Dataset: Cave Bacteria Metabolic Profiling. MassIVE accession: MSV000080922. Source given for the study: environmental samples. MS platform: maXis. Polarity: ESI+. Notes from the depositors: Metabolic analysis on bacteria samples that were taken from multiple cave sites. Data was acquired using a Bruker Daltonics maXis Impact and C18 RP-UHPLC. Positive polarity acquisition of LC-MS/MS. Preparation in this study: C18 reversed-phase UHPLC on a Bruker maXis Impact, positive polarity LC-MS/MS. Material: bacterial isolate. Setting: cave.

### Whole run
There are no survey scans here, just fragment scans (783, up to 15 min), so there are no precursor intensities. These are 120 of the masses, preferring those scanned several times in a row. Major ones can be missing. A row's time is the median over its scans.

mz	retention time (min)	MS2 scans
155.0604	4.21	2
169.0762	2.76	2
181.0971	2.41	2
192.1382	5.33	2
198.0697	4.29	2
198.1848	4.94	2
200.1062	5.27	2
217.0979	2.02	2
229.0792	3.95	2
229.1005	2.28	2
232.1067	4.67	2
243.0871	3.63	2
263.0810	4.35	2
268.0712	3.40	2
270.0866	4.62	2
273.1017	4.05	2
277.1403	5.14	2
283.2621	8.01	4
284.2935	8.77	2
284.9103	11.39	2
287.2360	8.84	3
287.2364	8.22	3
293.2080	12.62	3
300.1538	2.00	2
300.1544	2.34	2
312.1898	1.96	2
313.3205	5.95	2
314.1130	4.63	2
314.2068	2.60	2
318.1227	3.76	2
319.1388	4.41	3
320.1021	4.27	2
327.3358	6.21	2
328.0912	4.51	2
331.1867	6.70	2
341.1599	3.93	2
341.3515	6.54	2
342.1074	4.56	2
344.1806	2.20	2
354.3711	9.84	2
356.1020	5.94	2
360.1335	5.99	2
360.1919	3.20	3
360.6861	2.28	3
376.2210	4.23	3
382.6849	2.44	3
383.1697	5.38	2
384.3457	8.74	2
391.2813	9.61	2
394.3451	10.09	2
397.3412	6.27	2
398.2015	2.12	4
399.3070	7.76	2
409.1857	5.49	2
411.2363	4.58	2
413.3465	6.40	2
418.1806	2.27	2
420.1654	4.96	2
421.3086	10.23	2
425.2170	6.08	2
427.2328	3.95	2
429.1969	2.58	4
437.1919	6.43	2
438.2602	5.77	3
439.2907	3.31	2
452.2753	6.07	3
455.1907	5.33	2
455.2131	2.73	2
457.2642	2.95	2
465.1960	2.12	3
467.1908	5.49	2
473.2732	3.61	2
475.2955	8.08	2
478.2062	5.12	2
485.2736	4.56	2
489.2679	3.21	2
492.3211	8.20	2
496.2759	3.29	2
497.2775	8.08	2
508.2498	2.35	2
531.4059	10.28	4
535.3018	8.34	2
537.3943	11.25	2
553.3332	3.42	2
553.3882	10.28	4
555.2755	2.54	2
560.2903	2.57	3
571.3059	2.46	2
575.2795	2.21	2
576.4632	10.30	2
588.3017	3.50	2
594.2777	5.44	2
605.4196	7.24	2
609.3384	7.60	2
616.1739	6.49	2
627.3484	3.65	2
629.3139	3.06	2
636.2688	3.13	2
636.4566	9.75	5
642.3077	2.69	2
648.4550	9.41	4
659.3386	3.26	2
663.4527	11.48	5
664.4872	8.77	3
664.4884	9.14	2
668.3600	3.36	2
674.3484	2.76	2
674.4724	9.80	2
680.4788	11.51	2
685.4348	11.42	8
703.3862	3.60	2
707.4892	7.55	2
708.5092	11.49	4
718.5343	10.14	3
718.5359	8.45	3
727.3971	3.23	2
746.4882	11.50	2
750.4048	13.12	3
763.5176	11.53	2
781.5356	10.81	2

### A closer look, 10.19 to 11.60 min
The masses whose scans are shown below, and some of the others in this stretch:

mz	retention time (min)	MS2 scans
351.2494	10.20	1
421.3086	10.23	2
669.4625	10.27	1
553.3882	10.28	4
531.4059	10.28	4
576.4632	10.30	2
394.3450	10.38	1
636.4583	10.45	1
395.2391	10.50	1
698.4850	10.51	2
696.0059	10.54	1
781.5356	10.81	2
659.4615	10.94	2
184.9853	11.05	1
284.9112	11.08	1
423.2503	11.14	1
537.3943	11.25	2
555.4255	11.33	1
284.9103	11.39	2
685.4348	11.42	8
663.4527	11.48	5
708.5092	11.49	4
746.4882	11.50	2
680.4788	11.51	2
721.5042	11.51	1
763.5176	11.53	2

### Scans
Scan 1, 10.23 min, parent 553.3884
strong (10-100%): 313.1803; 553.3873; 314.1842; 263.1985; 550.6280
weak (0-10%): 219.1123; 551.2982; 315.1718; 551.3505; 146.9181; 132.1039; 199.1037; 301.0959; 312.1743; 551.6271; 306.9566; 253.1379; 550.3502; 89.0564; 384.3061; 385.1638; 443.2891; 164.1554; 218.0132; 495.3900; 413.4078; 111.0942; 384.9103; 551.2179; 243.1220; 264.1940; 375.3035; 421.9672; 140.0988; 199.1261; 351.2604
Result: [M+Na]+ of C33H54O5; a weak lead is vitamin e succinate, Cc1c(C)c2c(c(C)c1OC(=O)CCC(=O)O)CCC(C)(CCCC(C)CCCC(C)CCCC(C)C)O2 or something close to it. Confidence 0.58.

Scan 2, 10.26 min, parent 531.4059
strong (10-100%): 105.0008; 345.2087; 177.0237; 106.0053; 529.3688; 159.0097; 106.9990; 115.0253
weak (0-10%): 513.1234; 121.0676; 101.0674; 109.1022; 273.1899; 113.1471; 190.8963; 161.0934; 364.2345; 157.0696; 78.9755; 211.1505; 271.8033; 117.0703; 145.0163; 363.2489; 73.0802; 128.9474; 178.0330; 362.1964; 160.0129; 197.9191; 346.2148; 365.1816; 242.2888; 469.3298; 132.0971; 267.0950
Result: Elutes with scan 1, and the two masses fit one molecule, C33H54O5, as [M+Na]+ there and [M+H]+ here. Going by this scan only: Best ion formula, uncertain: C30H59O5S+. Confidence 0.60. Class: Carboxylic acids and derivatives.
Fragment ions: 105.0008: C3H5O2S+; 106.9990: C2H3O5+; 109.1022: C8H13+; 117.0703: C9H9+; 121.0676: C5H13OS+; 157.0696: C8H13OS+; 159.0097: C6H7O3S+; 177.0237: C6H9O4S+; 273.1899: C15H29O2S+; 345.2087: C18H33O4S+; 469.3298: C27H49O4S+
Chance of each structure for C30H58O5S [M+H]+: Didodecyl 3,3'-sulphinylbispropionate, CCCCCCCCCCCCOC(=O)CC[S+]([O-])CCC(=O)OCCCCCCCCCCCC 0.48; none of these 0.52

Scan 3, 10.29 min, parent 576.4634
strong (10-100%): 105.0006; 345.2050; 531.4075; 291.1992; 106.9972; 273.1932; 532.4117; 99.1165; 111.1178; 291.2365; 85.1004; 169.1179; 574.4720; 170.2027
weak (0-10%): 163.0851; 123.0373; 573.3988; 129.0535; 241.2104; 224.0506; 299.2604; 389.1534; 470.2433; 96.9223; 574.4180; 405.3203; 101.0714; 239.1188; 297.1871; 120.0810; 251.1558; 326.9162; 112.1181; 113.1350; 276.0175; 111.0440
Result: C32H66NO5S+; most likely C32H62O5S as [M+NH4]+. No structure assigned. Confidence 0.90. Class: Carboxylic acids and derivatives. A better scan would help confirm this.
Fragment ions: 85.1004: C6H13+; 99.1165: C7H15+; 105.0006: C3H5O2S+; 106.9972: C2H3O5+; 111.0440: C6H7O2+; 111.1178: C8H15+; 129.0535: C6H9O3+; 291.2365: C16H35O2S+; 299.2604: C18H35O3+; 531.4075: C30H59O5S+ (C2H7N lost)

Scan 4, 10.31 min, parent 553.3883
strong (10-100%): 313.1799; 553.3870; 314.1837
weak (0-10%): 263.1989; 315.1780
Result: C30H58NaO5S+; most likely C30H58O5S as [M+Na]+. No structure assigned. Confidence 0.71.
Chance of each structure for C30H58O5S [M+Na]+: Didodecyl 3,3'-sulphinylbispropionate, CCCCCCCCCCCCOC(=O)CC[S+]([O-])CCC(=O)OCCCCCCCCCCCC 0.37; none of these 0.63

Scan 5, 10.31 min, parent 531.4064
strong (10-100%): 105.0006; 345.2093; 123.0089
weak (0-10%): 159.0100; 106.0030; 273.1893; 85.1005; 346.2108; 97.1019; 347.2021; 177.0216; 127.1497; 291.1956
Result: Appears at about the same time as scan 1, and the two masses fit one molecule, C33H54O5, as [M+Na]+ there and [M+H]+ here. Going by this scan only: Composition C30H59O5S+; not identified further. Confidence 1.00. Class: Carboxylic acids and derivatives.
Fragment ions: 85.1005: C6H13+; 97.1019: C7H13+; 105.0006: C3H5O2S+; 127.1497: C9H19+; 159.0100: C6H7O3S+; 177.0216: C6H9O4S+; 273.1893: C15H29O2S+; 345.2093: C18H33O4S+

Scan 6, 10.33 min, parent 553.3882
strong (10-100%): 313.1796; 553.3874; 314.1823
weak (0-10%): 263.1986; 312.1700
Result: Best ion formula, uncertain: C30H58NaO5S+. Confidence 0.71.
Fragment ions: 313.1796: C15H30NaO3S+; 553.3874: C30H58NaO5S+ precursor
Chance of each structure for C30H58O5S [M+Na]+: Didodecyl 3,3'-sulphinylbispropionate, CCCCCCCCCCCCOC(=O)CC[S+]([O-])CCC(=O)OCCCCCCCCCCCC 0.37; none of these 0.63

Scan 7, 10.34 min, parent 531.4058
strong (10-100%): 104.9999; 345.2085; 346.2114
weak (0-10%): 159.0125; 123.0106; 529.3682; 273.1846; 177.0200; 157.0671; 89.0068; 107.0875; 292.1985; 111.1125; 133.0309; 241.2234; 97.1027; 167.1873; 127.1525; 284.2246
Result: Elutes with scan 1, and together they fit one molecule, C33H54O5, as [M+Na]+ there and [M+H]+ here. Going by this scan only: C30H59O5S+; most likely C30H58O5S as [M+H]+. No structure assigned. Confidence 0.84. Class: Carboxylic acids and derivatives.
Fragment ions: 89.0068: C3H5OS+; 97.1027: C7H13+; 104.9999: C3H5O2S+; 107.0875: C8H11+; 123.0106: C3H7O3S+; 133.0309: C5H9O2S+; 157.0671: C8H13OS+; 159.0125: C6H7O3S+; 273.1846: C18H25O2+; 345.2085: C18H33O4S+
Chance of each structure for C30H58O5S [M+H]+: Didodecyl 3,3'-sulphinylbispropionate, CCCCCCCCCCCCOC(=O)CC[S+]([O-])CCC(=O)OCCCCCCCCCCCC 0.29; CCCCCCCCCCCCOC(=O)CCSCCC(=O)OCCCCCCC(O)CCCCC 0.16; none of these 0.55

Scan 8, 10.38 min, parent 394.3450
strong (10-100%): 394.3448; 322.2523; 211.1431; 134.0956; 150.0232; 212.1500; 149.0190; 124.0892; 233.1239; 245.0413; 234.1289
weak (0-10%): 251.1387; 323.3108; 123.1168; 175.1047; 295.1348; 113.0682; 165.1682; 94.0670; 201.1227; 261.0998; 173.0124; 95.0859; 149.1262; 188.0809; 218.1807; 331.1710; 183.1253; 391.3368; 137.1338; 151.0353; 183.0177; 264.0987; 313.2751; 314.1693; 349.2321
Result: Best ion formula, uncertain: C28H44N+. A better scan would help confirm this.

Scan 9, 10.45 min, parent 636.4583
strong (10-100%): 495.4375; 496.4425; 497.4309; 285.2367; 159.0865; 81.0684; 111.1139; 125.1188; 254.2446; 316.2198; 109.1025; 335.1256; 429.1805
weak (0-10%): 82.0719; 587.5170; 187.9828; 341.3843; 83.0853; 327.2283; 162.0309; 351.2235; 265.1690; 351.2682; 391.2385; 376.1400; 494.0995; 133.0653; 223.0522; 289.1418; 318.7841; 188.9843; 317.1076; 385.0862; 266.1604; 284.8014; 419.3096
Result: Fragments are those of a phosphatidylethanolamine. Mass fits PE 28:0, C33H66NO8P, as [M+H]+.
Fragment ions: 81.0684: C6H9+; 83.0853: C6H11+; 109.1025: C8H13+; 133.0653: C9H9O+; 162.0309: C5H9NO3P+; 351.2682: C18H40O4P+; 495.4375: C31H59O4+

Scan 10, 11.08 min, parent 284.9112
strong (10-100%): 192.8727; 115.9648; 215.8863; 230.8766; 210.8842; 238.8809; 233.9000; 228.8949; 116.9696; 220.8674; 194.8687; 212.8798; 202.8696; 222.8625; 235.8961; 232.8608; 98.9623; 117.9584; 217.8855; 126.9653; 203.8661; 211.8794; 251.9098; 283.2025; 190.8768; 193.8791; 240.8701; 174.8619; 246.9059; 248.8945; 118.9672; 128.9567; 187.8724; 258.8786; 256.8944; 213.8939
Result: Likely inorganic or metal-containing ion. A better scan would help confirm this. Confidence 0.74.

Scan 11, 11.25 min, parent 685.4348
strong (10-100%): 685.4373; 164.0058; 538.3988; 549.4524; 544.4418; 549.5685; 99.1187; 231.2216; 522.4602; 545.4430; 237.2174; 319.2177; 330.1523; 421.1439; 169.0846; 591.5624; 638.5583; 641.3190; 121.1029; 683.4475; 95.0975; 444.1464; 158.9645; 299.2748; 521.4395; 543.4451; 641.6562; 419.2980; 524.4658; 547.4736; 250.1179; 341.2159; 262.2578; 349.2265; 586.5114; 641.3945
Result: Best ion formula, uncertain: C42H63NaO4P+. This ion alone may not settle the call.

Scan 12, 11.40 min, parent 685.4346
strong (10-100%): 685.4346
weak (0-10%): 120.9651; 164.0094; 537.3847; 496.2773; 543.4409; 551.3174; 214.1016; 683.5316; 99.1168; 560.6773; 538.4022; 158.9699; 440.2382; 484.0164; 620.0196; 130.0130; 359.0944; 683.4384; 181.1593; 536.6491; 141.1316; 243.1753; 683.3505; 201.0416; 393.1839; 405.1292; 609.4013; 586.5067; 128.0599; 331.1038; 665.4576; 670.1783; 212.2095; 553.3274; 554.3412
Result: Composition C42H63NaO4P+; not identified further. This ion alone may not settle the call.

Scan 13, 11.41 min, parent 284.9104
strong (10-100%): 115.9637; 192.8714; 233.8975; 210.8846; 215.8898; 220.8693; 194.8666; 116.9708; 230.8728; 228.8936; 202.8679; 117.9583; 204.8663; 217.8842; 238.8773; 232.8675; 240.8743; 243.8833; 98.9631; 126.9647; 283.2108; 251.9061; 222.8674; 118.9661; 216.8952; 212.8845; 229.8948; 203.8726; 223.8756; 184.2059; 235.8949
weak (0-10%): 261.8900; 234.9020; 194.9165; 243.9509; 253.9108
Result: Likely inorganic or metal-containing ion. Confidence 0.80.

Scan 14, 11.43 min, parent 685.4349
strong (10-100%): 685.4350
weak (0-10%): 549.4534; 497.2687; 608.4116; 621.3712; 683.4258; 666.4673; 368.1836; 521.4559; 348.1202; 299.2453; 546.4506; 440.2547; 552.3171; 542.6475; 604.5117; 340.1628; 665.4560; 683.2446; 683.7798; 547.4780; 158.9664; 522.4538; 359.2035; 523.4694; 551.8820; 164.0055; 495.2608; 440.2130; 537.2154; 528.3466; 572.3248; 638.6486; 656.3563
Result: Composition C42H63NaO4P+; not identified further. This ion alone may not settle the call.

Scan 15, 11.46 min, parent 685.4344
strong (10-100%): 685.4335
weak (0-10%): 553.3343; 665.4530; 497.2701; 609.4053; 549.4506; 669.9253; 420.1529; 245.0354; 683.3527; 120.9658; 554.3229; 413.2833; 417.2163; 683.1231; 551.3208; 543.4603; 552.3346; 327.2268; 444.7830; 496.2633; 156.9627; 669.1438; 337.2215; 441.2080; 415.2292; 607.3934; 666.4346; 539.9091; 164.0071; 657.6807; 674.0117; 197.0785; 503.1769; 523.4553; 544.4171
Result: Composition C42H63NaO4P+; not identified further. This ion alone may not settle the call.

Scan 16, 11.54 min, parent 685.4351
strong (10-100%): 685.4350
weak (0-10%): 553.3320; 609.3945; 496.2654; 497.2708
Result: Composition C42H63NaO4P+; not identified further. This ion alone may not settle the call.

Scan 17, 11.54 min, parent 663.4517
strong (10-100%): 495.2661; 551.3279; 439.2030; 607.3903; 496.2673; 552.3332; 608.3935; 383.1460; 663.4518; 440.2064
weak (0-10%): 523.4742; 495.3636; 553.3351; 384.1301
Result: Neutral formula C42H63O4P ([M+H]+); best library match Tris(2,4-di-tert-butylphenyl)phosphate, SMILES CC(C)(C)c1ccc(OP(=O)(Oc2ccc(C(C)(C)C)cc2C(C)(C)C)Oc2ccc(C(C)(C)C)cc2C(C)(C)C)c(C(C)(C)C)c1. Belongs to Organic acids and derivatives > Organic phosphoric acids and derivatives.
Fragment ions: 439.2030: C26H32O4P+; 495.2661: C30H40O4P+; 551.3279: C34H48O4P+; 607.3903: C38H56O4P+ (C4H8 lost); 663.4518: C42H64O4P+ precursor

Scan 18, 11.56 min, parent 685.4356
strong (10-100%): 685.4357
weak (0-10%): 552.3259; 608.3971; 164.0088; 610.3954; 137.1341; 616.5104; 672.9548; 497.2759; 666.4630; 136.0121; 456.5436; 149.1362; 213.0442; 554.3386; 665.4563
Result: Appears at about the same time as scan 17, and together they fit one molecule, C42H63O4P, as [M+H]+ there and [M+Na]+ here. That would make the ion C42H63NaO4P+.

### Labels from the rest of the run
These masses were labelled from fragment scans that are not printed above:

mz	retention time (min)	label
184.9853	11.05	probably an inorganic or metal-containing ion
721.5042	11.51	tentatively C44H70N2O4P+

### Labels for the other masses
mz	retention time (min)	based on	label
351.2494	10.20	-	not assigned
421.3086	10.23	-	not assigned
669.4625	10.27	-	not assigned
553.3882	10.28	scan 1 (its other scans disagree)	tentatively vitamin e succinate or an isomer, C33H54O5 [M+Na]+
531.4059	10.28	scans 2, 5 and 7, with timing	probably C30H58O5S [M+H]+, though it may just be [M+H]+ of the molecule that gives 553.3882 (tentatively vitamin e succinate or an isomer)
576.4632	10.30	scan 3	probably C32H62O5S [M+NH4]+
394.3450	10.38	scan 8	tentatively C28H44N+
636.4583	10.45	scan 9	PE 28:0, C33H66NO8P [M+H]+
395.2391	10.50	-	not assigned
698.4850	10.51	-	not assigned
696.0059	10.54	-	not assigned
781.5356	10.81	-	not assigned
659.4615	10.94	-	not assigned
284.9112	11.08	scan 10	probably an inorganic or metal-containing ion
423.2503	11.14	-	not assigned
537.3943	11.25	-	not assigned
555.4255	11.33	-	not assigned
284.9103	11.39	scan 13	probably an inorganic or metal-containing ion
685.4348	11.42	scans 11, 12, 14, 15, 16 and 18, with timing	probably [M+Na]+ of the molecule that gives 663.4527 (putatively Tris(2,4-di-tert-butylphenyl)phosphate), usually a lab contaminant
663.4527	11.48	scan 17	putatively Tris(2,4-di-tert-butylphenyl)phosphate, C42H63O4P [M+H]+, usually a lab contaminant
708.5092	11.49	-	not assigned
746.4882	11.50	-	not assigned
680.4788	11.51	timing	probably [M+NH4]+ of the molecule that gives 663.4527 (putatively Tris(2,4-di-tert-butylphenyl)phosphate), usually a lab contaminant
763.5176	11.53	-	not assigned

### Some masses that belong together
- At 11.48 min, 3 masses probably come from one molecule, putatively Tris(2,4-di-tert-butylphenyl)phosphate (C42H63O4P), usually a lab contaminant: 663.4527 [M+H]+, 685.4348 [M+Na]+ and 680.4788 [M+NH4]+.